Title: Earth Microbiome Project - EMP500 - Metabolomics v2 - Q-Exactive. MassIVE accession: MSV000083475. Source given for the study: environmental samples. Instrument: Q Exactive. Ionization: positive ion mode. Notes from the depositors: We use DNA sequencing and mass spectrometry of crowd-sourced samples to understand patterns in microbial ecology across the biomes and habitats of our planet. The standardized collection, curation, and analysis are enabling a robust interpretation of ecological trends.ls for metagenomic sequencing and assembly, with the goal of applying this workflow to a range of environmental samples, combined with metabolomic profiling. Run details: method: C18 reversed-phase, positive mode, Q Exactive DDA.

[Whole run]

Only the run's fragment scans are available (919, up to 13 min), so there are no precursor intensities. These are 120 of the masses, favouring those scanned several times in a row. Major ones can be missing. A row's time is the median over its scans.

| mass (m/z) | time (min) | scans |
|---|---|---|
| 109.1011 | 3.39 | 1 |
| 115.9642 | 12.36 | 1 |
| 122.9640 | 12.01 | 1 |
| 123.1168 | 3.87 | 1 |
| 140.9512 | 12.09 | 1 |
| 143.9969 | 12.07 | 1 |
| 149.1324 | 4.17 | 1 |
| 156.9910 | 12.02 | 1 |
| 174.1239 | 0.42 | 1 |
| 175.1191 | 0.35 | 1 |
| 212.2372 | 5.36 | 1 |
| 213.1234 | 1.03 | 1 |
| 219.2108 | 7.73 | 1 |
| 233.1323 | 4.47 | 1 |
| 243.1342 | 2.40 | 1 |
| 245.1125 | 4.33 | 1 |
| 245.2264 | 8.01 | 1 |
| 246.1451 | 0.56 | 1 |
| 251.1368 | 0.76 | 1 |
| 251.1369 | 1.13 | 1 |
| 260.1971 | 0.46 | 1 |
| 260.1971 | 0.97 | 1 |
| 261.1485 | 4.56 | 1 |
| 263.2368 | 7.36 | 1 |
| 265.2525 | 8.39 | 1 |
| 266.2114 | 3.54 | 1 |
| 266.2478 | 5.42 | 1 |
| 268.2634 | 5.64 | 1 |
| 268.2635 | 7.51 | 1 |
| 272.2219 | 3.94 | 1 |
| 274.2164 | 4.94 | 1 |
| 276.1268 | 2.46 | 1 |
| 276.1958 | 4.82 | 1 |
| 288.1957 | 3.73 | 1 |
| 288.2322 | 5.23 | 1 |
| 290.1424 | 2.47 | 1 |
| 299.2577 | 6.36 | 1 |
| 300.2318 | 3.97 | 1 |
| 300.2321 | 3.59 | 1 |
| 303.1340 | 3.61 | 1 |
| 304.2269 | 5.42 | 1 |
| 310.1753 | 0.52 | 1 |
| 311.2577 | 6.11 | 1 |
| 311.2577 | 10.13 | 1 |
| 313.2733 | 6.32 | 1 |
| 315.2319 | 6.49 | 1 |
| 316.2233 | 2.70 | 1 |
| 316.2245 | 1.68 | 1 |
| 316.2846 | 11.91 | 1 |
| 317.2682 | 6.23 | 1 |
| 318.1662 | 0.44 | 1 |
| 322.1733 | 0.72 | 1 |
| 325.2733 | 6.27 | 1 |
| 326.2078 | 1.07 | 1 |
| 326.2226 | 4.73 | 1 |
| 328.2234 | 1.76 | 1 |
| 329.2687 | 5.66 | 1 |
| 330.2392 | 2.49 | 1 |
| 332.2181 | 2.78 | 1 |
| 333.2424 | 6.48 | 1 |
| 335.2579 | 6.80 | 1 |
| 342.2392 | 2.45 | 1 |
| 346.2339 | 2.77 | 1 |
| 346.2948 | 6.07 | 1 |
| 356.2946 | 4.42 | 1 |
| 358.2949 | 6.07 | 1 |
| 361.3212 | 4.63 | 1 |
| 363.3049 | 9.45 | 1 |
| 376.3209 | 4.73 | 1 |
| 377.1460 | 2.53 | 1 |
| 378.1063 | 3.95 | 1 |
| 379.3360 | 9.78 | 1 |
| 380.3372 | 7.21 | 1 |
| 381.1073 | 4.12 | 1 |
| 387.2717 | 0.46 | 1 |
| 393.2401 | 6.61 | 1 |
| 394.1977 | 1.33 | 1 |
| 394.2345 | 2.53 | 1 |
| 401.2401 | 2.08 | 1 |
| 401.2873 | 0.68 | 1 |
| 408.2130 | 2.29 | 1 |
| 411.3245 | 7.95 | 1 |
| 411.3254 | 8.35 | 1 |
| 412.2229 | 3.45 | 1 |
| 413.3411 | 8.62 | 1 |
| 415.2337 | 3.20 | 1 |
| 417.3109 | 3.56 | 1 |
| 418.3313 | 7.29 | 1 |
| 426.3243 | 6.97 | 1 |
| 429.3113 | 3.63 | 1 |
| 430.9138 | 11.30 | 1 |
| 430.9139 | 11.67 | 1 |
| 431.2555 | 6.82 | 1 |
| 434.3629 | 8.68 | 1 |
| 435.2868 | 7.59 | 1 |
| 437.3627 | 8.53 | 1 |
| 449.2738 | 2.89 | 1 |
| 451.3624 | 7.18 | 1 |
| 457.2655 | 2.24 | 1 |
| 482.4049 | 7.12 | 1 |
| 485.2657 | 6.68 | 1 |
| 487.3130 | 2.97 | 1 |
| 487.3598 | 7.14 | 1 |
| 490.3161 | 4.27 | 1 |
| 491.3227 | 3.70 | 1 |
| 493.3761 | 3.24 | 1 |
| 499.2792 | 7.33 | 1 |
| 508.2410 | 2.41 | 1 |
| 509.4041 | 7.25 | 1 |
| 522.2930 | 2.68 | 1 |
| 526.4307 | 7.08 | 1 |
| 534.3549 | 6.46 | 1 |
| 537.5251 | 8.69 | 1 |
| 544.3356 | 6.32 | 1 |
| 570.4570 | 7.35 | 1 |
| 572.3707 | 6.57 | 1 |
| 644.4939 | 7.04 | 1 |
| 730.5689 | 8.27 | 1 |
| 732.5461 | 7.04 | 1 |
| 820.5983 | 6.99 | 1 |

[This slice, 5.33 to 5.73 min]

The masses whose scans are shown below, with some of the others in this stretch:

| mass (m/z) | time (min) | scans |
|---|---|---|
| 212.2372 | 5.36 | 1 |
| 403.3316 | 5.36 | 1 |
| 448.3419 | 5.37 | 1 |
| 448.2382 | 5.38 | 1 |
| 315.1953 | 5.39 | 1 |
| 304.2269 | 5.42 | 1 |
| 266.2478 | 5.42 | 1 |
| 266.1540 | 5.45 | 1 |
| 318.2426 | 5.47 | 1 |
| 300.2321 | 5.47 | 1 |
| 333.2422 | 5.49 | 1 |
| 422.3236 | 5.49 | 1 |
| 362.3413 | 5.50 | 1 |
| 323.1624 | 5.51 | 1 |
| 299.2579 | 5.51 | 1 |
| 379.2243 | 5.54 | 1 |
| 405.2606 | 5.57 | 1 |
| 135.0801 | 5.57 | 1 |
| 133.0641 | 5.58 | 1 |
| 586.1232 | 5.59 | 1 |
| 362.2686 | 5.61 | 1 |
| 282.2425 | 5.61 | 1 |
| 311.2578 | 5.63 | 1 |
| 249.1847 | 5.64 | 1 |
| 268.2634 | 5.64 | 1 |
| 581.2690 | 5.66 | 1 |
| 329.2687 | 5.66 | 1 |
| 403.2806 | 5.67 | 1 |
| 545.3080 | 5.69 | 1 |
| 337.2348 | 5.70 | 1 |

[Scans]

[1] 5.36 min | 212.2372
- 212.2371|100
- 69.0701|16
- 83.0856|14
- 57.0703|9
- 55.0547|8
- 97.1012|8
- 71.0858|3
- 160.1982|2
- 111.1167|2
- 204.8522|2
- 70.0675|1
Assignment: Ion formula C14H30N+; adduct and structure open.
Peaks:
212.2371 C14H30N+ precursor
111.1167 C8H15+
97.1012 C7H13+
83.0856 C6H11+
71.0858 C5H11+
69.0701 C5H9+
57.0703 C4H9+
55.0547 C4H7+

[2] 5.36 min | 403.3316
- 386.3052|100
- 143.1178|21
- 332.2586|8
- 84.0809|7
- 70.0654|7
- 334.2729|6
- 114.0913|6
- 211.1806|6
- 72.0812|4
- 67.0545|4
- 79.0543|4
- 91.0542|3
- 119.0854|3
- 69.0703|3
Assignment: Ion formula C25H43N2O2+; adduct and structure open.
Peaks:
386.3052 C25H40NO2+
334.2729 C21H36NO2+
332.2586 C21H34NO2+
211.1806 C12H23N2O+
143.1178 C7H15N2O+
114.0913 C6H12NO+
84.0809 C5H10N+
72.0812 C4H10N+
70.0654 C4H8N+

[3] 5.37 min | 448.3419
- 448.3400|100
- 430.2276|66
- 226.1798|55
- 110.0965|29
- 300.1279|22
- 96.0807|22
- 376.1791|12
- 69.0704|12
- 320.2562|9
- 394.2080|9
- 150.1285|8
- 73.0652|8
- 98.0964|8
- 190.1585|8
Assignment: Tentative composition C27H46NO4+.
Peaks:
448.3400 C27H46NO4+ precursor
226.1798 C13H24NO2+
190.1585 C13H20N+
150.1285 C10H16N+
110.0965 C7H12N+
98.0964 C6H12N+
96.0807 C6H10N+
73.0652 C4H9O+
69.0704 C5H9+

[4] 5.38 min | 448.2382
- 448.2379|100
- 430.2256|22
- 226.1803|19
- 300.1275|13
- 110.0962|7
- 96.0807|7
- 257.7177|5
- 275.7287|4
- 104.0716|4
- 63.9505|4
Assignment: By mass alone: 110.0962 C7H12N+, 96.0807 C6H10N+. Tentative formulas, best first: C21H38NO7S+, score 0.14. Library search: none.

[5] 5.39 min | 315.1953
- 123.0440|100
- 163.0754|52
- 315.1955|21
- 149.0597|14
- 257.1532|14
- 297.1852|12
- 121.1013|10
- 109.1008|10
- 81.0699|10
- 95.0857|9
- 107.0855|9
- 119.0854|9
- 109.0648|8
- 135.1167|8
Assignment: Ion formula C20H27O3+; adduct and structure open.
Peaks:
315.1955 C20H27O3+ precursor
297.1852 C20H25O2+
257.1532 C17H21O2+
163.0754 C10H11O2+
149.0597 C9H9O2+
135.1167 C10H15+
123.0440 C7H7O2+
121.1013 C9H13+
119.0854 C9H11+
109.1008 C8H13+
109.0648 C7H9O+
107.0855 C8H11+
95.0857 C7H11+
81.0699 C6H9+

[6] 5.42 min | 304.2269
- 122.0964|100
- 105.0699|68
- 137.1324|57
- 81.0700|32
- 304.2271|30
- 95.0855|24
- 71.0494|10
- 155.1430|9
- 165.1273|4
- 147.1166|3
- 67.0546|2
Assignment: Ion formula C19H30NO2+; adduct and structure open. Likely class: Fatty Acyls.
Peaks:
304.2271 C19H30NO2+ precursor
155.1430 C10H19O+
137.1324 C10H17+
122.0964 C8H12N+
105.0699 C8H9+
95.0855 C7H11+
81.0700 C6H9+
71.0494 C4H7O+

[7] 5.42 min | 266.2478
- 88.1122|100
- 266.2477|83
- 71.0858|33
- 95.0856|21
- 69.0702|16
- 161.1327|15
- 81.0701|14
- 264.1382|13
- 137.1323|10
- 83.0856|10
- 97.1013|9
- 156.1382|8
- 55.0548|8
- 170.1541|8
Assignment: Ion formula C17H32NO+; adduct and structure open.
Peaks:
266.2477 C17H32NO+ precursor
170.1541 C10H20NO+
156.1382 C9H18NO+
137.1323 C10H17+
97.1013 C7H13+
95.0856 C7H11+
88.1122 C5H14N+
83.0856 C6H11+
81.0701 C6H9+
71.0858 C5H11+
69.0702 C5H9+
55.0548 C4H7+

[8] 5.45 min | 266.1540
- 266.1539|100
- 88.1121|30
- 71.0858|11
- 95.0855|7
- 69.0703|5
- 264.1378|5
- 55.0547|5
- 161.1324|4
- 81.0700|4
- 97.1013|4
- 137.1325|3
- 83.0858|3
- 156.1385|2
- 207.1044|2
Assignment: Tentative composition C18H20NO+.
Peaks:
266.1539 C18H20NO+ precursor
161.1324 C12H17+
97.1013 C7H13+
95.0855 C7H11+
83.0858 C6H11+
81.0700 C6H9+
71.0858 C5H11+
69.0703 C5H9+
55.0547 C4H7+

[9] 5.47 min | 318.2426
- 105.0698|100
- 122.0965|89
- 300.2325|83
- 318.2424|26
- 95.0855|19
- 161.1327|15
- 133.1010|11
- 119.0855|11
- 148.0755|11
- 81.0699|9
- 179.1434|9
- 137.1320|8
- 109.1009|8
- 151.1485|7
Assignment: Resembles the [M+H]+ spectrum of 3-hydroxydecanoyl phenethylamine (CCCCCCCC(O)CC(=O)NCCc1ccccc1, m/z 292.2271); the precursor differs by +C2H2. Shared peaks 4, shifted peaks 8. Likely C20H31NO2, observed as [M+H]+. Probably C2H2 more (two carbons and a double bond); the site is not known. The scaffold is a hypothesis.
Peaks:
318.2424 C20H32NO2+ precursor
300.2325 C20H30NO+
179.1434 C12H19O+
161.1327 C12H17+
148.0755 C9H10NO+
133.1010 C10H13+
122.0965 C8H12N+
119.0855 C9H11+
109.1009 C8H13+
105.0698 C8H9+
95.0855 C7H11+
81.0699 C6H9+

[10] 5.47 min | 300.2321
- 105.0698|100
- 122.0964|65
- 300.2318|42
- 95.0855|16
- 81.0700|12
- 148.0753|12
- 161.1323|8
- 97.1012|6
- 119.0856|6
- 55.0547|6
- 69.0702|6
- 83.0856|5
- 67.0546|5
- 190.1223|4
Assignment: Elutes with scan 9, and the two masses fit one molecule, C20H31NO2, as [M+H]+ there and [M+H-H2O]+ here. So this ion is probably C20H30NO+.
Peaks:
300.2318 C20H30NO+ precursor
190.1223 C12H16NO+
161.1323 C12H17+
148.0753 C9H10NO+
122.0964 C8H12N+
119.0856 C9H11+
105.0698 C8H9+
97.1012 C7H13+
95.0855 C7H11+
83.0856 C6H11+
81.0700 C6H9+
69.0702 C5H9+
67.0546 C5H7+
55.0547 C4H7+

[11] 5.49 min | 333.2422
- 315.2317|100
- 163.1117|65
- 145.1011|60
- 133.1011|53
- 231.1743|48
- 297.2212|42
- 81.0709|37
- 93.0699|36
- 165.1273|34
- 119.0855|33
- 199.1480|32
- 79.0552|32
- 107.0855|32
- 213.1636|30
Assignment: Ion formula C21H33O3+; adduct and structure open.
Peaks:
315.2317 C21H31O2+
297.2212 C21H29O+
231.1743 C16H23O+
213.1636 C16H21+
199.1480 C15H19+
165.1273 C11H17O+
163.1117 C11H15O+
145.1011 C11H13+
133.1011 C10H13+
119.0855 C9H11+
107.0855 C8H11+
93.0699 C7H9+
81.0709 C6H9+
79.0552 C6H7+

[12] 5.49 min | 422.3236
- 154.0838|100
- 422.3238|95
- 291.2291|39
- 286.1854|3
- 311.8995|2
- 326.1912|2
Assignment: Tentative composition C23H45NNaO4+.
Peaks:
422.3238 C23H45NNaO4+ precursor
291.2291 C17H32NaO2+
154.0838 C6H13NNaO2+
Possible structures for C23H45NO4 [M+Na]+ (probability):
8-[4-(dimethylamino)butanoyloxy]heptadecanoic acid, CCCCCCCCCC(CCCCCCC(=O)O)OC(=O)CCCN(C)C 0.11
9-[4-(dimethylamino)butanoyloxy]heptadecanoic acid, CCCCCCCCC(CCCCCCCC(=O)O)OC(=O)CCCN(C)C 0.03
other 0.86

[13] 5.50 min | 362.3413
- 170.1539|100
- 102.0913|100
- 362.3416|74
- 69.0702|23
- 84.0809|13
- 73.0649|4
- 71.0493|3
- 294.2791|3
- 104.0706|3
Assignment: Tentative composition C24H44NO+.
Peaks:
362.3416 C24H44NO+ precursor
170.1539 C10H20NO+
73.0649 C4H9O+
69.0702 C5H9+

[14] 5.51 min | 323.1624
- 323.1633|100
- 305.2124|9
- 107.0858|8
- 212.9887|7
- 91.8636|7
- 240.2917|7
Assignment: Tentative composition C21H23O3+. A better scan would help confirm this.

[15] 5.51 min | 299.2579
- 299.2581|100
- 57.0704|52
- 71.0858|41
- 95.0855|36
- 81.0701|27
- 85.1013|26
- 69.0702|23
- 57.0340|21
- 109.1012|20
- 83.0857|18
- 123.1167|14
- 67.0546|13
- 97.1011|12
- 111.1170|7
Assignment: Ion formula C18H35O3+; adduct and structure open. Likely class: Glycerolipids.
Peaks:
299.2581 C18H35O3+ precursor
123.1167 C9H15+
111.1170 C8H15+
109.1012 C8H13+
97.1011 C7H13+
95.0855 C7H11+
85.1013 C6H13+
83.0857 C6H11+
81.0701 C6H9+
71.0858 C5H11+
69.0702 C5H9+
67.0546 C5H7+
57.0704 C4H9+
57.0340 C3H5O+

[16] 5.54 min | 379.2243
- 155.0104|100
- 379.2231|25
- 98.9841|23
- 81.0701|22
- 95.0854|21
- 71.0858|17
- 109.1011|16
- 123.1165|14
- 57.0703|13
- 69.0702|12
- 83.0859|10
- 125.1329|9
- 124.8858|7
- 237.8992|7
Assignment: Tentative formulas, best first: C18H36O6P+, score 0.62. If right, neutral C18H35O6P, [M+H]+. Assuming C18H36O6P+: assigned product ions: 155.0104 C3H8O5P+, 125.1329 C9H17+, 123.1165 C9H15+, 109.1011 C8H13+, 98.9841 H4O4P+, 95.0854 C7H11+, 83.0859 C6H11+, 81.0701 C6H9+, 71.0858 C5H11+, 69.0702 C5H9+, 57.0703 C4H9+. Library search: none.

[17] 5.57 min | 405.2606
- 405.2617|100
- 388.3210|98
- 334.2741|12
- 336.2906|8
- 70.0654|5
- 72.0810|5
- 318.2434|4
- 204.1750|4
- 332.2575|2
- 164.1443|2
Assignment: Tentative composition C22H38NaO5+. Another ion of the same compound would help confirm this.

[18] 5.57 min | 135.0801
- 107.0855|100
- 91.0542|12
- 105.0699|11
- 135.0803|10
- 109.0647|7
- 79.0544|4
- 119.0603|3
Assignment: Ion C9H11O+, likely [M+H]+ of C9H10O; structure open. Likely class: Benzene and substituted derivatives.
Peaks:
135.0803 C9H11O+ precursor
109.0647 C7H9O+
107.0855 C8H11+
105.0699 C8H9+
91.0542 C7H7+
Possible structures for C9H10O [M+H]+ (probability):
3,4-Dimethylbenzaldehyde, Cc1ccc(C=O)cc1C 0.15
2,4-Dimethylbenzaldehyde, Cc1ccc(C=O)c(C)c1 0.07
3,5-Dimethylbenzaldehyde, Cc1cc(C)cc(C=O)c1 0.04
other 0.74

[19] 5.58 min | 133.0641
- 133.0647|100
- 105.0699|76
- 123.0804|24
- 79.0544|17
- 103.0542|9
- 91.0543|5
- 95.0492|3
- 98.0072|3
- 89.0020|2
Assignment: Ion formula C9H9O+; adduct and structure open. Likely class: Benzene and substituted derivatives.
Peaks:
133.0647 C9H9O+ precursor
105.0699 C8H9+
103.0542 C8H7+
91.0543 C7H7+
79.0544 C6H7+

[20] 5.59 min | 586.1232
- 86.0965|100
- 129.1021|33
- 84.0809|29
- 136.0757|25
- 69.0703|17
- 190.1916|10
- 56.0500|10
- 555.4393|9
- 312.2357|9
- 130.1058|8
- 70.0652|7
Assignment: By mass alone: 136.0757 C8H10NO+, 129.1021 C6H13N2O+, 86.0965 C5H12N+, 84.0809 C5H10N+, 70.0652 C4H8N+, 69.0703 C5H9+, 56.0500 C3H6N+. No confident formula. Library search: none.

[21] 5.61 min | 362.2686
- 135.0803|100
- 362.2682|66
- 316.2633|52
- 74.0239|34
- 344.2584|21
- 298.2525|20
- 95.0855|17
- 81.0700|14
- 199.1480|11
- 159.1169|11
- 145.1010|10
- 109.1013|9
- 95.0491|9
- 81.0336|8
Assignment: Ion formula C22H36NO3+; adduct and structure open.
Peaks:
362.2682 C22H36NO3+ precursor
344.2584 C22H34NO2+
316.2633 C21H34NO+
298.2525 C21H32N+
199.1480 C15H19+
159.1169 C12H15+
145.1010 C11H13+
135.0803 C9H11O+
109.1013 C8H13+
95.0855 C7H11+
95.0491 C6H7O+
81.0700 C6H9+
81.0336 C5H5O+
74.0239 C2H4NO2+

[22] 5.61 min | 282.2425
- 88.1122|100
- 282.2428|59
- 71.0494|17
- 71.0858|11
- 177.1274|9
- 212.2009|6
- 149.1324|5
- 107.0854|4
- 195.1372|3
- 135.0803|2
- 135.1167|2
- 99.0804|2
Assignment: Level 3: related to the [M+H-H2O]+ ion of 3-hydroxylauroyl amylamine, CCCCCCCCCC(O)CC(=O)NCCCCC, with +O -H2 (+13.9793 Da). (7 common, 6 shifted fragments) Ion formula C17H32NO2+. The link is tentative.
Peaks:
282.2428 C17H32NO2+ precursor
212.2009 C13H26NO+
195.1372 C12H19O2+
135.0803 C9H11O+
107.0854 C8H11+
99.0804 C6H11O+
88.1122 C5H14N+
71.0858 C5H11+
71.0494 C4H7O+

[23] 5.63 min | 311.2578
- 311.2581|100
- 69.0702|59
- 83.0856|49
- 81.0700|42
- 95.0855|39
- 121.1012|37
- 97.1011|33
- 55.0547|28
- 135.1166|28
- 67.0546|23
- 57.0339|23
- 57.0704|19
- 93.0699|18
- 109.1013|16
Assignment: Ion C19H35O3+, likely [M+H-H2O]+ of C19H36O4; structure open. Likely class: Glycerolipids.
Peaks:
311.2581 C19H35O3+ precursor
135.1166 C10H15+
121.1012 C9H13+
109.1013 C8H13+
97.1011 C7H13+
95.0855 C7H11+
93.0699 C7H9+
83.0856 C6H11+
81.0700 C6H9+
69.0702 C5H9+
67.0546 C5H7+
57.0704 C4H9+
57.0339 C3H5O+
55.0547 C4H7+

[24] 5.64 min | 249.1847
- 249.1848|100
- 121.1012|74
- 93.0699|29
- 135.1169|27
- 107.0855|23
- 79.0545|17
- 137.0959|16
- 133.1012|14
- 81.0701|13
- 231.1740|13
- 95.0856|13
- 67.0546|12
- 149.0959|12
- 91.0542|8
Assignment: Ion formula C16H25O2+; adduct and structure open.
Peaks:
249.1848 C16H25O2+ precursor
231.1740 C16H23O+
149.0959 C10H13O+
137.0959 C9H13O+
135.1169 C10H15+
133.1012 C10H13+
121.1012 C9H13+
107.0855 C8H11+
95.0856 C7H11+
93.0699 C7H9+
91.0542 C7H7+
81.0701 C6H9+
79.0545 C6H7+
67.0546 C5H7+

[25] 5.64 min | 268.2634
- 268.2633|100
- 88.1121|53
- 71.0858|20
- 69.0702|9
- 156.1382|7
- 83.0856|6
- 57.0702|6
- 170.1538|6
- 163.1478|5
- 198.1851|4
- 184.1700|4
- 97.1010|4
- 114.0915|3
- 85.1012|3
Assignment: Ion formula C17H34NO+; adduct and structure open. Likely class: Fatty Acyls.
Peaks:
268.2633 C17H34NO+ precursor
198.1851 C12H24NO+
184.1700 C11H22NO+
170.1538 C10H20NO+
156.1382 C9H18NO+
114.0915 C6H12NO+
97.1010 C7H13+
88.1121 C5H14N+
85.1012 C6H13+
83.0856 C6H11+
71.0858 C5H11+
69.0702 C5H9+
57.0702 C4H9+

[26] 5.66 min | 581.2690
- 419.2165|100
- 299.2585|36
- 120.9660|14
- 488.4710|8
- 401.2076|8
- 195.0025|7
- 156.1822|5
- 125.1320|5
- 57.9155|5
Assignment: Probably LPI 15:0, C24H47O12P, as [M+Na]+.
Peaks:
419.2165 C18H37NaO7P+
401.2076 C18H35NaO6P+
299.2585 C18H35O3+
195.0025 C3H9NaO6P+
125.1320 C9H17+

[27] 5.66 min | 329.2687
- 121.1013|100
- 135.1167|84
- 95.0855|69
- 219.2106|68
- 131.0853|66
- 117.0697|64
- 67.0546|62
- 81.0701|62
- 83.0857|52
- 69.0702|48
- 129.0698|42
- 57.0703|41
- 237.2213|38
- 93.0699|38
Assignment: Appears at about the same time as scan 23, and the two masses fit one molecule, C19H36O4, as [M+H-H2O]+ there and [M+H]+ here. So this ion is probably C19H37O4+.
Peaks:
237.2213 C16H29O+
219.2106 C16H27+
135.1167 C10H15+
131.0853 C10H11+
129.0698 C10H9+
121.1013 C9H13+
117.0697 C9H9+
95.0855 C7H11+
93.0699 C7H9+
83.0857 C6H11+
81.0701 C6H9+
69.0702 C5H9+
67.0546 C5H7+
57.0703 C4H9+

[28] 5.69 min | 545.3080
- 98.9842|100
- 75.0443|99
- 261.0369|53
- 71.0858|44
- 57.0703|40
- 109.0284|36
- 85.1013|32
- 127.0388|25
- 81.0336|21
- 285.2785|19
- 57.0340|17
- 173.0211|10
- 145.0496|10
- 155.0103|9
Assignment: A weak lead: LPI O-15:0, C24H49O11P, [M+H]+.
Peaks:
285.2785 C18H37O2+
261.0369 C6H14O9P+
173.0211 C3H10O6P+
155.0103 C3H8O5P+
145.0496 C6H9O4+
127.0388 C6H7O3+
109.0284 C6H5O2+
98.9842 H4O4P+
85.1013 C6H13+
81.0336 C5H5O+
75.0443 C3H7O2+
71.0858 C5H11+
57.0703 C4H9+
57.0340 C3H5O+

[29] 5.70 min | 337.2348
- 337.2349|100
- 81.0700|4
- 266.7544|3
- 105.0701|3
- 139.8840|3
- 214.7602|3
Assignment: Ion formula C18H34NaO4+; adduct and structure open. Another ion of the same compound would help confirm this.

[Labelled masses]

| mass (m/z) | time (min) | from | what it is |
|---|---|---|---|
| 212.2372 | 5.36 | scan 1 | C14H30N+ |
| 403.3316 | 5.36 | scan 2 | C25H43N2O2+ |
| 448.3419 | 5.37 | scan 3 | tentatively C27H46NO4+ |
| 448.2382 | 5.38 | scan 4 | not assigned |
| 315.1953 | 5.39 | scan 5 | C20H27O3+ |
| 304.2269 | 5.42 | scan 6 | C19H30NO2+ |
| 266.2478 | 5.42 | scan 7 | C17H32NO+ |
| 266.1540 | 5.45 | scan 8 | tentatively C18H20NO+ |
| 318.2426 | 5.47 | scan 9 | probably C20H31NO2 [M+H]+ |
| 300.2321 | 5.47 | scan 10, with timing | probably [M+H-H2O]+ of the molecule that gives 318.2426 (C20H31NO2) |
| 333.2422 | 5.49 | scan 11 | C21H33O3+ |
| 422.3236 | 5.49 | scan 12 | tentatively C23H45NNaO4+ |
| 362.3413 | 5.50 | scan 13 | tentatively C24H44NO+ |
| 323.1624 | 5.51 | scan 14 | tentatively C21H23O3+ |
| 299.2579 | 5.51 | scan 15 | C18H35O3+ |
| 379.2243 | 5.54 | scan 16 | not assigned |
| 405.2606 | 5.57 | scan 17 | tentatively C22H38NaO5+ |
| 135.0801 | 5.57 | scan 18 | probably C9H10O [M+H]+ |
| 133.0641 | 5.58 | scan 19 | C9H9O+ |
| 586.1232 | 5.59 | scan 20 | not assigned |
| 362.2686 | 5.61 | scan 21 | C22H36NO3+ |
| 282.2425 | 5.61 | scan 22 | C17H32NO2+ |
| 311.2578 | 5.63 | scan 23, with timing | probably [M+H-H2O]+ of the molecule that gives 329.2687 (C19H36O4) |
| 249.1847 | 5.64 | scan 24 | C16H25O2+ |
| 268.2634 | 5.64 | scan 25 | C17H34NO+ |
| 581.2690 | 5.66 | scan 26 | likely LPI 15:0, C24H47O12P [M+Na]+ |
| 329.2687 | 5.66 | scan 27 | probably C19H36O4 [M+H]+ |
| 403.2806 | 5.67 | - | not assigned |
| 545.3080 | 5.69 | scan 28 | tentatively LPI O-15:0, C24H49O11P [M+H]+ |
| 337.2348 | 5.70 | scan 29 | probably C18H34NaO4+ |

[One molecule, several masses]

- At 5.47 min, 2 masses probably come from one molecule, C20H31NO2: 318.2426 [M+H]+ and 300.2321 [M+H-H2O]+.
- At 5.66 min, 2 masses probably come from one molecule, C19H36O4: 329.2687 [M+H]+ and 311.2578 [M+H-H2O]+.